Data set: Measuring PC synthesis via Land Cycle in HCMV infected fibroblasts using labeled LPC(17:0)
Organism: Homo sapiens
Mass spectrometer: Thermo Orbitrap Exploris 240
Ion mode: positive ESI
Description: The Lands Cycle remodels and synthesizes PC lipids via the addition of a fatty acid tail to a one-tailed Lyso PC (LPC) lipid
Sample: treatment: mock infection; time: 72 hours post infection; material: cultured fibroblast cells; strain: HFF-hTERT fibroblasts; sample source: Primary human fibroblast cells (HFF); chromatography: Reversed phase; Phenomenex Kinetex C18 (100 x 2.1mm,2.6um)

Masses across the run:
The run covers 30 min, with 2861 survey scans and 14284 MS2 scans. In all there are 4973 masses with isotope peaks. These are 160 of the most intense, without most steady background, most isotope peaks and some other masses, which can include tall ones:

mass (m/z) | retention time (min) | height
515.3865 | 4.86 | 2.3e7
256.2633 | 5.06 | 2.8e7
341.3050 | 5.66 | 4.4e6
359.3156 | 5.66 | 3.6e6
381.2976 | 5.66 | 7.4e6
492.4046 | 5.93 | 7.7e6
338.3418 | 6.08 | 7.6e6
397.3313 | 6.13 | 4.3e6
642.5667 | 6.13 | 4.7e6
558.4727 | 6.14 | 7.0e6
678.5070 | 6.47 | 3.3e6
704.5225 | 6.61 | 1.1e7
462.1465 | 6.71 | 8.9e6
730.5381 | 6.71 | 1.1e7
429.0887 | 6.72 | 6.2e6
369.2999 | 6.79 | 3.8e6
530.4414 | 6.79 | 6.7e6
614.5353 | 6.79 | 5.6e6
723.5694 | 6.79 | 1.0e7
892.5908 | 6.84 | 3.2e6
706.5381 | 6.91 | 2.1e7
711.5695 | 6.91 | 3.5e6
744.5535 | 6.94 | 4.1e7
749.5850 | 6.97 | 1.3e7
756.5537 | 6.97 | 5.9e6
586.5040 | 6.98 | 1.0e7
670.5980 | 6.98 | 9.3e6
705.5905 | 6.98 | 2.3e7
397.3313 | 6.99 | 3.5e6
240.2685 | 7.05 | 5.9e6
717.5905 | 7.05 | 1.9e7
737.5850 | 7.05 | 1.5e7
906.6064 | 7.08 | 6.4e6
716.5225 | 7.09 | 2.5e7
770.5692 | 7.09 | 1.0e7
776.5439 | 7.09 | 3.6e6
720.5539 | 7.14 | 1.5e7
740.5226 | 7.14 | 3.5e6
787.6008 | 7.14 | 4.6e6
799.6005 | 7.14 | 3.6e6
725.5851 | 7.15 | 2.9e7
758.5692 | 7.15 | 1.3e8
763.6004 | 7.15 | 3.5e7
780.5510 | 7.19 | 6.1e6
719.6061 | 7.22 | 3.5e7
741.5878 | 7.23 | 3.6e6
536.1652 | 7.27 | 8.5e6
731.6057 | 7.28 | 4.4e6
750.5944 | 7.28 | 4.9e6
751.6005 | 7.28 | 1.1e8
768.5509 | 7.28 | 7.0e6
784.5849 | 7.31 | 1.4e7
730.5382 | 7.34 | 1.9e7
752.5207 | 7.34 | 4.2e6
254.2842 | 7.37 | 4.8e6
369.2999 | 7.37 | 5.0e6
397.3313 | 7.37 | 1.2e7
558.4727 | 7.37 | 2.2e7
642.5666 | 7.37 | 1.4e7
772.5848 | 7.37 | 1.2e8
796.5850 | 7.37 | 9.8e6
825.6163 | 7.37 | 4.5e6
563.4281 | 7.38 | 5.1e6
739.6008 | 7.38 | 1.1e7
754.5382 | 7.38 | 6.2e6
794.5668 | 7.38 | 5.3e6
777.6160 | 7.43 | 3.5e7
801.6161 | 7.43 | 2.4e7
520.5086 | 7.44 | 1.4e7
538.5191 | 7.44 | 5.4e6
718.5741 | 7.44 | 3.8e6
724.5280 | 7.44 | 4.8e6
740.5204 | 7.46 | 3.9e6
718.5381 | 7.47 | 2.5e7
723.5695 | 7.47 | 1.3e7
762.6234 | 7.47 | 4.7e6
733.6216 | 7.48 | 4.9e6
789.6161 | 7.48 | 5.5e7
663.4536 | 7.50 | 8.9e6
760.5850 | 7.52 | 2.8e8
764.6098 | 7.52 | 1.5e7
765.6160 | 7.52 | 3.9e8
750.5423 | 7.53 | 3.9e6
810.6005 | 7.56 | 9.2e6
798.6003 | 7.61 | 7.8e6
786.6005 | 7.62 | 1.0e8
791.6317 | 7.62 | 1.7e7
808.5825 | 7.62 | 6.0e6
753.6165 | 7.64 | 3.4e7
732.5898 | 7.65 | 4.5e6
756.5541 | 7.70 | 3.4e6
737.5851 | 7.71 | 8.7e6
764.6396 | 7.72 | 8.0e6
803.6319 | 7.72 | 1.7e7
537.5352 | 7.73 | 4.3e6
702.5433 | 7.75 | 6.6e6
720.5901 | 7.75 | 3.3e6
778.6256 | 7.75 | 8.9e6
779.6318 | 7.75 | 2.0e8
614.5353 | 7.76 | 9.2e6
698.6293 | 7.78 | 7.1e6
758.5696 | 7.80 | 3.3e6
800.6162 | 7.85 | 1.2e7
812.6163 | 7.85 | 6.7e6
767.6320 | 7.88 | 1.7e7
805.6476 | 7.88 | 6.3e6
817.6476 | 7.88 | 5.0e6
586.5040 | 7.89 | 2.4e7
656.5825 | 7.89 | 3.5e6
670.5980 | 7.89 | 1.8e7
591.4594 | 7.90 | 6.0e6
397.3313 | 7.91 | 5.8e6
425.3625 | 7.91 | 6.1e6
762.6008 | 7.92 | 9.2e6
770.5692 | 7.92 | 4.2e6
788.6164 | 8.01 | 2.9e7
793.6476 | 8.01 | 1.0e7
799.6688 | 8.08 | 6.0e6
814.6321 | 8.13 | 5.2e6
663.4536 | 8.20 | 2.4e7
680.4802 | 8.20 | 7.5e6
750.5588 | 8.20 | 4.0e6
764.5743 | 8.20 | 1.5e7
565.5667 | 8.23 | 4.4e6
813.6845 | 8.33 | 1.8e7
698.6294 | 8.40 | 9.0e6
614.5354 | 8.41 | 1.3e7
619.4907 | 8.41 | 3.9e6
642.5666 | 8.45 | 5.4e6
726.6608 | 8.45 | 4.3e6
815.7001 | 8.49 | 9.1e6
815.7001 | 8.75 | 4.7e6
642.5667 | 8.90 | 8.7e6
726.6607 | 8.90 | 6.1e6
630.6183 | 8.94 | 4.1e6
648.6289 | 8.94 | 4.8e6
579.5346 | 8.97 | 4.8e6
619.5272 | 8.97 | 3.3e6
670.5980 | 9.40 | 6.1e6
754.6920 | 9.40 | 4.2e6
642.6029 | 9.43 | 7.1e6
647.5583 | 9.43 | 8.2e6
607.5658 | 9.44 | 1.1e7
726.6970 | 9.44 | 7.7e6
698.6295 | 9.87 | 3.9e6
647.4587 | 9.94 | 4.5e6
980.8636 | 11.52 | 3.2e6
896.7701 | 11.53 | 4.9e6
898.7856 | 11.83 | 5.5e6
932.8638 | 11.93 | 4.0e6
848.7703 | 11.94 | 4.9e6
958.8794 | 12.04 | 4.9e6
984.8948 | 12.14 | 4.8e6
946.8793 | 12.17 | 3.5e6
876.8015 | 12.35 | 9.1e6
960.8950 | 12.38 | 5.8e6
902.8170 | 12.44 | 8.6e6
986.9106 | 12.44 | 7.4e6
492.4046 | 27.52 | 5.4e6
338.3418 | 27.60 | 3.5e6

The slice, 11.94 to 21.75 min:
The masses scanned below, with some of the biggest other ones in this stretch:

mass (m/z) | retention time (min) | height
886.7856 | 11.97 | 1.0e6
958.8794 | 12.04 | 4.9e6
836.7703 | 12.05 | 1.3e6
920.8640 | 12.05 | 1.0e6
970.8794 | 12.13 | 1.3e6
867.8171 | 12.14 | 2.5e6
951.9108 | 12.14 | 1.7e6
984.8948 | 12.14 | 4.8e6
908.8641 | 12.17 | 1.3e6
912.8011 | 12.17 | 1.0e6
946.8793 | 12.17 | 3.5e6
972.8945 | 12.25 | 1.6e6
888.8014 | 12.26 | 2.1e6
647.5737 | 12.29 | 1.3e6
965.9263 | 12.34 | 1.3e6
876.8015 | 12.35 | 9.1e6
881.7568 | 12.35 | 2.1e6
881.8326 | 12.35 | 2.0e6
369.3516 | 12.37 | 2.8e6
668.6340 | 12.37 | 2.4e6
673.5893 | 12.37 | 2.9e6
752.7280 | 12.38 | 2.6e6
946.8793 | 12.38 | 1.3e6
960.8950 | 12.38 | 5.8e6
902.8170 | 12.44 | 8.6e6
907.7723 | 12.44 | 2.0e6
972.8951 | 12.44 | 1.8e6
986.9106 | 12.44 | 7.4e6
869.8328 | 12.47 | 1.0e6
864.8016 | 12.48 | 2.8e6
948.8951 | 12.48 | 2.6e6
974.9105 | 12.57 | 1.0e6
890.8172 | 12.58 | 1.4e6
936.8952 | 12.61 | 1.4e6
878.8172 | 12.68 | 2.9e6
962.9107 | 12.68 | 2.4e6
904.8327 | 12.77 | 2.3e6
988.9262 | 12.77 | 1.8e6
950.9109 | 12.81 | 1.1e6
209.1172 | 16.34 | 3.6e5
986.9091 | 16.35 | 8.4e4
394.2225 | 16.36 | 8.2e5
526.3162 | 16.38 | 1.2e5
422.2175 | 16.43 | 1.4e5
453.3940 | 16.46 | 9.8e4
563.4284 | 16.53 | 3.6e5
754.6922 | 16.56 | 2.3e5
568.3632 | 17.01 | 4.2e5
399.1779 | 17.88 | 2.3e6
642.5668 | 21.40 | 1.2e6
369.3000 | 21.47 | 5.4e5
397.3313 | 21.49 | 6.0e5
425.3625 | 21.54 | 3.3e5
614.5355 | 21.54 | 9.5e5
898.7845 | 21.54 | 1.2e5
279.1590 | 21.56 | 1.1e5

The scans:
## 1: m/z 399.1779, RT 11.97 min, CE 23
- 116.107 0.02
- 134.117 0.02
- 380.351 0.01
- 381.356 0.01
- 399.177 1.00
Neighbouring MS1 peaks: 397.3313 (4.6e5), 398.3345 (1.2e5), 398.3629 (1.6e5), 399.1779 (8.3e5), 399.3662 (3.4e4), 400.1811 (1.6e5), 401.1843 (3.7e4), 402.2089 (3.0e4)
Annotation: Ion formula probably C21H28NaO6+. Another ion of the same compound would help confirm this.

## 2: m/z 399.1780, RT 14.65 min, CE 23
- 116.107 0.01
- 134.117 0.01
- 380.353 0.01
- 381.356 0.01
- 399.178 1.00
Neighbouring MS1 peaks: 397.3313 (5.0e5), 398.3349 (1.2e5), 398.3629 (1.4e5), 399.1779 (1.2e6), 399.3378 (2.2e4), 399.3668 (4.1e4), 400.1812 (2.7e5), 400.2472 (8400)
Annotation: Ion formula probably C21H28NaO6+. Another ion of the same compound would help confirm this.

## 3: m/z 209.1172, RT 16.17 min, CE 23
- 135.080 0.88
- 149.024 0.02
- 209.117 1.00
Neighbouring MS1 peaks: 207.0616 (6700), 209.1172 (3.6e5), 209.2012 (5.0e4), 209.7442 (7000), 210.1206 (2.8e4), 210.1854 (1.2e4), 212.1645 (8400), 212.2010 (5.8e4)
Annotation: Likely formula C12H16O3 ([M+H]+, ion C12H17O3+).
Peak formulas, by exact mass: 135.080 = C9H11O+ (loss of C3H6O2); 209.117 = C12H17O3+ (precursor)

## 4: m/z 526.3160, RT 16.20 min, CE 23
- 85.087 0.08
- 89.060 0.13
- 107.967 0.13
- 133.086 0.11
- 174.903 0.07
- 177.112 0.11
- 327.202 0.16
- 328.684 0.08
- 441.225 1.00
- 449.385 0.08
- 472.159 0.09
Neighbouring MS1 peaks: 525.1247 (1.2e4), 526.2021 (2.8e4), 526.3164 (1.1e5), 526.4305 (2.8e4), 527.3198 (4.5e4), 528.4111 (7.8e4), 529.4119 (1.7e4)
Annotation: Unknown.

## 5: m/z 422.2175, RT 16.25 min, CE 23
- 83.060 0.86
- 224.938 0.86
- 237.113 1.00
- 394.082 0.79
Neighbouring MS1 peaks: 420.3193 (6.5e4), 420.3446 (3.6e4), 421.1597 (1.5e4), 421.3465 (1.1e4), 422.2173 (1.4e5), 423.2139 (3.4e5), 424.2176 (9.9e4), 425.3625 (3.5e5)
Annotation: Composition C22H32NO7+; not identified further.

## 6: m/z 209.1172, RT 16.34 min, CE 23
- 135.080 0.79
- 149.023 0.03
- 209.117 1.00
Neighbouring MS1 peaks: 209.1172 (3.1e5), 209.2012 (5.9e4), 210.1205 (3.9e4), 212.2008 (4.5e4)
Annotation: Likely formula C12H16O3 ([M+H]+, ion C12H17O3+).
Peak formulas, by exact mass: 135.080 = C9H11O+ (loss of C3H6O2); 209.117 = C12H17O3+ (precursor)

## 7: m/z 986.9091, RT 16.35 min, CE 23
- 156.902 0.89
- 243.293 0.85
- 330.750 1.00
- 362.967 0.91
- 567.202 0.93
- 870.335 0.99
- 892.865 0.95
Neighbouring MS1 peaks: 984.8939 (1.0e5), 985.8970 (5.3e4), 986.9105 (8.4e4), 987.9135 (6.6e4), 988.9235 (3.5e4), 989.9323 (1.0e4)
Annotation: Ion formula probably C63H120NO6+. A better scan would help confirm this. Much of the strong signal is not assigned to this ion.

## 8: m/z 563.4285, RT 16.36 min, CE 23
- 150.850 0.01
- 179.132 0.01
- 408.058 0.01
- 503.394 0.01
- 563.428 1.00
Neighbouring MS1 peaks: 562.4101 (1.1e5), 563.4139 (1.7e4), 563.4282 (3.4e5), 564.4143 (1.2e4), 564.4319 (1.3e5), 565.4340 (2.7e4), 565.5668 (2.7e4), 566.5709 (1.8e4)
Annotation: Ion formula probably C32H60NaO6+. A better scan would help confirm this.

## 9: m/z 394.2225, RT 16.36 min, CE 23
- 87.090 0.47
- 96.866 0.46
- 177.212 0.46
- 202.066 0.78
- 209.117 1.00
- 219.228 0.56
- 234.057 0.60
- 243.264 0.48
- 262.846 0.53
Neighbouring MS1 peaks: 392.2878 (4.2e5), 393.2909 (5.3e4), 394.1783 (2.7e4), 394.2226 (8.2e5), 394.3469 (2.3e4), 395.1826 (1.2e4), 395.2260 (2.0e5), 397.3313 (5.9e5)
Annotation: Ion formula probably C21H32NO6+.

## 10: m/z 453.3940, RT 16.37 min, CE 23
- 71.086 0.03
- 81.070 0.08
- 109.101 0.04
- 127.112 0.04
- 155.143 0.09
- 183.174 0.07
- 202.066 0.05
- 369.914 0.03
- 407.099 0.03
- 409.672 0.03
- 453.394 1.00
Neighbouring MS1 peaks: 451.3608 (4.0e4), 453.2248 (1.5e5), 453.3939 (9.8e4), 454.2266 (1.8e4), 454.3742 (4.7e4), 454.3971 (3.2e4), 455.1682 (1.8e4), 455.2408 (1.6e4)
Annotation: Ion formula probably C28H53O4+. The spectrum may be mixed.
Peak formulas, by exact mass: 71.086 = C5H11+; 81.070 = C6H9+; 109.101 = C8H13+; 127.112 = C8H15O+; 155.143 = C10H19O+; 183.174 = C12H23O+; 453.394 = C28H53O4+ (precursor)
Possible structures for C28H52O4 [M+H]+ (probability): CC(C)CCCCCCC(=O)OCC1CCCCC1COC(=O)CCCCCCC(C)C, p=0.11; [2-(decanoyloxymethyl)cyclohexyl]methyl decanoate, CCCCCCCCCC(=O)OCC1CCCCC1COC(=O)CCCCCCCCC, p=0.03; not listed, p=0.86

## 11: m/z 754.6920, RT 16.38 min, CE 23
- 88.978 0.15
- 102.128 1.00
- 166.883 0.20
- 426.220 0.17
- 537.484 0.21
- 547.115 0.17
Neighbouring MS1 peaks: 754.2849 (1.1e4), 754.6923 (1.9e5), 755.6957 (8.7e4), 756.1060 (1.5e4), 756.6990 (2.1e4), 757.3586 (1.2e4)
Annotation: Ion formula probably C46H92NO6+.

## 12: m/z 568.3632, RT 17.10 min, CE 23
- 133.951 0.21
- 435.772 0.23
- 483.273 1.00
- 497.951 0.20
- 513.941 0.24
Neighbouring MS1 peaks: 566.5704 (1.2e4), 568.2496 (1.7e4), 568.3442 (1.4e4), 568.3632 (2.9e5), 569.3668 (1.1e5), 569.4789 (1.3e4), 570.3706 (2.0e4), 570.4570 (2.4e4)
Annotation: Candidate ion formulas, none certain: C34H50NO6+ 0.14.

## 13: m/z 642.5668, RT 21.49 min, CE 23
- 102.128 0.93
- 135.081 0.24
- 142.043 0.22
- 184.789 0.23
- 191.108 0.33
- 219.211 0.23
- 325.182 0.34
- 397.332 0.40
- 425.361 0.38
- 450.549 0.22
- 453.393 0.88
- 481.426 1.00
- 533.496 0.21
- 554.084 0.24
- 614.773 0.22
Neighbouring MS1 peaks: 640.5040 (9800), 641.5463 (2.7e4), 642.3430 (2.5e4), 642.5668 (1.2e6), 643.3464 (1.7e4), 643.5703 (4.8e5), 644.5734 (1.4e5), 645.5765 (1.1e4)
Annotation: Composition C38H76NO6+; not identified further. Likely class: Glycerolipids.
Peak formulas, by exact mass: 135.081 = C9H11O+; 191.108 = C12H15O2+; 219.211 = C16H27+; 397.332 = C24H45O4+; 453.393 = C28H53O4+; 481.426 = C30H57O4+

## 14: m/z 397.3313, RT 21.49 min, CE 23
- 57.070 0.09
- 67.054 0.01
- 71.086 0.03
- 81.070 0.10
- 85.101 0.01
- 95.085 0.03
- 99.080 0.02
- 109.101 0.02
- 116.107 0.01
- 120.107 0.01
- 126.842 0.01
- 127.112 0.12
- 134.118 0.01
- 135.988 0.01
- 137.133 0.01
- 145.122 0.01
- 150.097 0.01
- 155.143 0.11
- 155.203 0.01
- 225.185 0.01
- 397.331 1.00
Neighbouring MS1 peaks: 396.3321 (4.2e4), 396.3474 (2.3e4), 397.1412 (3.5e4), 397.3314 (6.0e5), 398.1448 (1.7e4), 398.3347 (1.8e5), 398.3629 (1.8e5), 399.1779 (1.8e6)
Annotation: Composition C24H45O4+; not identified further. Likely class: Fatty Acyls. Possibly formed in the source.
Peak formulas, by exact mass: 57.070 = C4H9+; 67.054 = C5H7+; 71.086 = C5H11+; 81.070 = C6H9+; 85.101 = C6H13+; 95.085 = C7H11+; 99.080 = C6H11O+; 109.101 = C8H13+; 127.112 = C8H15O+; 137.133 = C10H17+; 145.122 = C8H17O2+; 155.143 = C10H19O+; 225.185 = C14H25O2+; 397.331 = C24H45O4+ (precursor)

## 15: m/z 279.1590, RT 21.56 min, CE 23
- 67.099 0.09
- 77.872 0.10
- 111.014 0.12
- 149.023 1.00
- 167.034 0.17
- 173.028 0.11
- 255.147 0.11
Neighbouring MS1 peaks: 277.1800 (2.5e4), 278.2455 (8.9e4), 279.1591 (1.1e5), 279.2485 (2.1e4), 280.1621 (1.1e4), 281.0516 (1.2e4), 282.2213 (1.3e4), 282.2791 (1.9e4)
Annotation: Likely formula C16H22O4 ([M+H]+, ion C16H23O4+). Likely class: Benzene and substituted derivatives.
Peak formulas, by exact mass: 149.023 = C8H5O3+; 167.034 = C8H7O4+
Possible structures for C16H22O4 [M+H]+ (probability): Diisobutyl phthalate, CC(C)COC(=O)c1ccccc1C(=O)OCC(C)C, p=0.21; Octyl hydrogen phthalate, CCCCCCCCOC(=O)c1ccccc1C(=O)O, p=0.05; Dibutyl phthalate, CCCCOC(=O)c1ccccc1C(=O)OCCCC, p=0.04; 2-Methyl butyl propyl phthalate, CCCOC(=O)c1ccccc1C(=O)OCC(C)CC, p=0.03; not listed, p=0.67

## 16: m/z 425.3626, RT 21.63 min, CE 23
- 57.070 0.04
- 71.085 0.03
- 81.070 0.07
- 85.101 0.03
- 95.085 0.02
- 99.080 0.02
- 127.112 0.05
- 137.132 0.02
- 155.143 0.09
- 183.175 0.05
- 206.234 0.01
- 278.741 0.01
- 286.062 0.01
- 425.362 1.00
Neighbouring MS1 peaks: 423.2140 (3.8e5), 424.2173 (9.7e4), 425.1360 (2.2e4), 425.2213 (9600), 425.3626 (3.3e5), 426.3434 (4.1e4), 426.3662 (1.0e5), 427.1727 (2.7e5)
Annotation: Composition C26H49O4+; not identified further. Possibly formed in the source.
Peak formulas, by exact mass: 57.070 = C4H9+; 71.085 = C5H11+; 81.070 = C6H9+; 85.101 = C6H13+; 95.085 = C7H11+; 99.080 = C6H11O+; 127.112 = C8H15O+; 137.132 = C10H17+; 155.143 = C10H19O+; 183.175 = C12H23O+; 425.362 = C26H49O4+ (precursor)

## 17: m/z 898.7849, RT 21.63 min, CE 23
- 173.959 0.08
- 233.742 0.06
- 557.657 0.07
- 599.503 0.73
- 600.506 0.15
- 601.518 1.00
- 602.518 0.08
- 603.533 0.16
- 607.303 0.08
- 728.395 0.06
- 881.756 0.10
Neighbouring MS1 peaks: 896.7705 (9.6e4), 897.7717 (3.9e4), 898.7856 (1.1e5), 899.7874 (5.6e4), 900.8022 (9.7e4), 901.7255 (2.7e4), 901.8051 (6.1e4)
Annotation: Level 3: TG 54:5 | C57H100O6 | [M+NH4]+.
Peak formulas, by exact mass: 599.503 = C39H67O4+; 601.518 = C39H69O4+; 603.533 = C39H71O4+

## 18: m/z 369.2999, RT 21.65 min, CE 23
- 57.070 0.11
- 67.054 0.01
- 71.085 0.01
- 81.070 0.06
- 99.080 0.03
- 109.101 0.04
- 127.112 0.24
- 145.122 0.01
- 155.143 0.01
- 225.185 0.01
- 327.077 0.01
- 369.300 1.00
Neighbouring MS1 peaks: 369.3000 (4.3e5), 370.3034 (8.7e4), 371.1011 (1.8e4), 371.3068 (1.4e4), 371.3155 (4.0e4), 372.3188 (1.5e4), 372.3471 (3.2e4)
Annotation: Composition C22H41O4+; not identified further. Likely class: Fatty Acyls. Possibly formed in the source.
Peak formulas, by exact mass: 57.070 = C4H9+; 81.070 = C6H9+; 99.080 = C6H11O+; 109.101 = C8H13+; 127.112 = C8H15O+; 145.122 = C8H17O2+; 155.143 = C10H19O+; 225.185 = C14H25O2+; 369.300 = C22H41O4+ (precursor)

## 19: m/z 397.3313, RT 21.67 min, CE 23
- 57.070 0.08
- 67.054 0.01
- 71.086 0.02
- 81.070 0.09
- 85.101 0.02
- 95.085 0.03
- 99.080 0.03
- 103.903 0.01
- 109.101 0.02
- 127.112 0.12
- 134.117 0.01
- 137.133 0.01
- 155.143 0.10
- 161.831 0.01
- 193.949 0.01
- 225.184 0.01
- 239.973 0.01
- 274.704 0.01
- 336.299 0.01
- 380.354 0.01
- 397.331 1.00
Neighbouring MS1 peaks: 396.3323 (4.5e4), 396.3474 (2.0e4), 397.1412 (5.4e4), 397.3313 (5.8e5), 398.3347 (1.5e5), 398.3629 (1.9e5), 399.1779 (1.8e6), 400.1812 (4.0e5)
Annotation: Composition C24H45O4+; not identified further. Likely class: Fatty Acyls. Possibly formed in the source.
Peak formulas, by exact mass: 57.070 = C4H9+; 67.054 = C5H7+; 71.086 = C5H11+; 81.070 = C6H9+; 85.101 = C6H13+; 95.085 = C7H11+; 99.080 = C6H11O+; 109.101 = C8H13+; 127.112 = C8H15O+; 137.133 = C10H17+; 155.143 = C10H19O+; 225.184 = C14H25O2+; 397.331 = C24H45O4+ (precursor)

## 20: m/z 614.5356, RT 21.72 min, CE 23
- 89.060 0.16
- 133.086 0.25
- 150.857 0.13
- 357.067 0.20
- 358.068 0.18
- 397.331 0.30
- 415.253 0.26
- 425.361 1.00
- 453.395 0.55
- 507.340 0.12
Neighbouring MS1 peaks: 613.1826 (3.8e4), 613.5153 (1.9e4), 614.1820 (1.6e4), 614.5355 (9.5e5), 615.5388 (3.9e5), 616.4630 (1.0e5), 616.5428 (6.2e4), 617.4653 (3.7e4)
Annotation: Likely formula C36H68O6 ([M+NH4]+, ion C36H72NO6+).
Peak formulas, by exact mass: 397.331 = C24H45O4+; 425.361 = C26H49O4+; 453.395 = C28H53O4+

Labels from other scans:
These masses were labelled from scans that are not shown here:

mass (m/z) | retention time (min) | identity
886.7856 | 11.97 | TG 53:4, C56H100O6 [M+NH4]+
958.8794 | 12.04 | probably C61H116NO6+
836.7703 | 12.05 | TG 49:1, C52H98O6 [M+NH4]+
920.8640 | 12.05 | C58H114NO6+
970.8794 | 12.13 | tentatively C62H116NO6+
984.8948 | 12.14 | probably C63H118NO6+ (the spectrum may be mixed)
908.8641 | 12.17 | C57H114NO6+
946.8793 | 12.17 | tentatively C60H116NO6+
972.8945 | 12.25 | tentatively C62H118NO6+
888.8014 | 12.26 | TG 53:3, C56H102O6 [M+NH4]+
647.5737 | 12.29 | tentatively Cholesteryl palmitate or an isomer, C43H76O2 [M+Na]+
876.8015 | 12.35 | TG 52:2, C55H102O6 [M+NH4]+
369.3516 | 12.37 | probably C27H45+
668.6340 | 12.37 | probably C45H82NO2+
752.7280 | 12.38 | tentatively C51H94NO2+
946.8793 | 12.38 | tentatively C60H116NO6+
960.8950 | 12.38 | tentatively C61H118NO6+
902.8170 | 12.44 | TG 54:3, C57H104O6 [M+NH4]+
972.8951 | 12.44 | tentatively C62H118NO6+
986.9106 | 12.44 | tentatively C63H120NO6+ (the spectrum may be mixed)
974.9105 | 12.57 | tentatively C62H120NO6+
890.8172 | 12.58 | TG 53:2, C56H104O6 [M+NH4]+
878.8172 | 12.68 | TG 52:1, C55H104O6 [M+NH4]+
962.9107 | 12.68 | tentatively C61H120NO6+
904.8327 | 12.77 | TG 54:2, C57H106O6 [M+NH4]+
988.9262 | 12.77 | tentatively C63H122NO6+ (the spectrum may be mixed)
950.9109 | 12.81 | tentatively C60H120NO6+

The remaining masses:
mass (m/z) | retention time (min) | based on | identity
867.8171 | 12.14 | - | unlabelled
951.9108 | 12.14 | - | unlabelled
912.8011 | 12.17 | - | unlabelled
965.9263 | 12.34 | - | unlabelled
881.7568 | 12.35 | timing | probably [M+Na]+ of the molecule that gives 876.8015 (TG 52:2)
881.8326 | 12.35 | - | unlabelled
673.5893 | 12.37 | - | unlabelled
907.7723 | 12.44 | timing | probably [M+Na]+ of the molecule that gives 902.8170 (TG 54:3)
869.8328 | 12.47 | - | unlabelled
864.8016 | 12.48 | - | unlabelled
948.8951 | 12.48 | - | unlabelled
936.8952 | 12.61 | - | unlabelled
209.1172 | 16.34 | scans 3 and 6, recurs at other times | probably C12H16O3 [M+H]+ (perhaps background, or a peak's tail)
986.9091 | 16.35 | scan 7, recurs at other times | tentatively C63H120NO6+ (the spectrum may be mixed) (perhaps background, or a peak's tail)
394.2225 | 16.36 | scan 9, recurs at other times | tentatively C21H32NO6+ (perhaps background, or a peak's tail)
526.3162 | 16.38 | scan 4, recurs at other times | unlabelled (perhaps background, or a peak's tail)
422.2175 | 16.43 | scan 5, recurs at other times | probably C22H32NO7+ (perhaps background, or a peak's tail)
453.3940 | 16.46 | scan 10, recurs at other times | tentatively C28H53O4+ (the spectrum may be mixed) (perhaps background, or a peak's tail)
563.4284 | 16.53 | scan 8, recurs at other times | tentatively C32H60NaO6+ (perhaps background, or a peak's tail)
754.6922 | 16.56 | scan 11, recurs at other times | tentatively C46H92NO6+ (perhaps background, or a peak's tail)
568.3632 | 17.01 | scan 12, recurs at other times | unlabelled (perhaps background, or a peak's tail)
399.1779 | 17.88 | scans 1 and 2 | tentatively C21H28NaO6+
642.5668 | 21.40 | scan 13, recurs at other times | C38H76NO6+ (perhaps background, or a peak's tail)
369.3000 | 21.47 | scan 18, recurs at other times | C22H41O4+ (perhaps background, or a peak's tail)
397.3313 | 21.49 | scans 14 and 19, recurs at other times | C24H45O4+ (perhaps background, or a peak's tail)
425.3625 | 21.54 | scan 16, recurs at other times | C26H49O4+ (perhaps background, or a peak's tail)
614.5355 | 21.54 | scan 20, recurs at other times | probably C36H68O6 [M+NH4]+ (perhaps background, or a peak's tail)
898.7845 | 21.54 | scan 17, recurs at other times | TG 54:5, C57H100O6 [M+NH4]+ (perhaps background, or a peak's tail)
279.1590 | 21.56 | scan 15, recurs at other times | probably C16H22O4 [M+H]+ (perhaps background, or a peak's tail)

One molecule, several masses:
- At 12.35 min, 2 masses probably come from one molecule, TG 52:2 (C55H102O6): 876.8015 [M+NH4]+ and 881.7568 [M+Na]+.
- At 12.44 min, 2 masses probably come from one molecule, TG 54:3 (C57H104O6): 902.8170 [M+NH4]+ and 907.7723 [M+Na]+.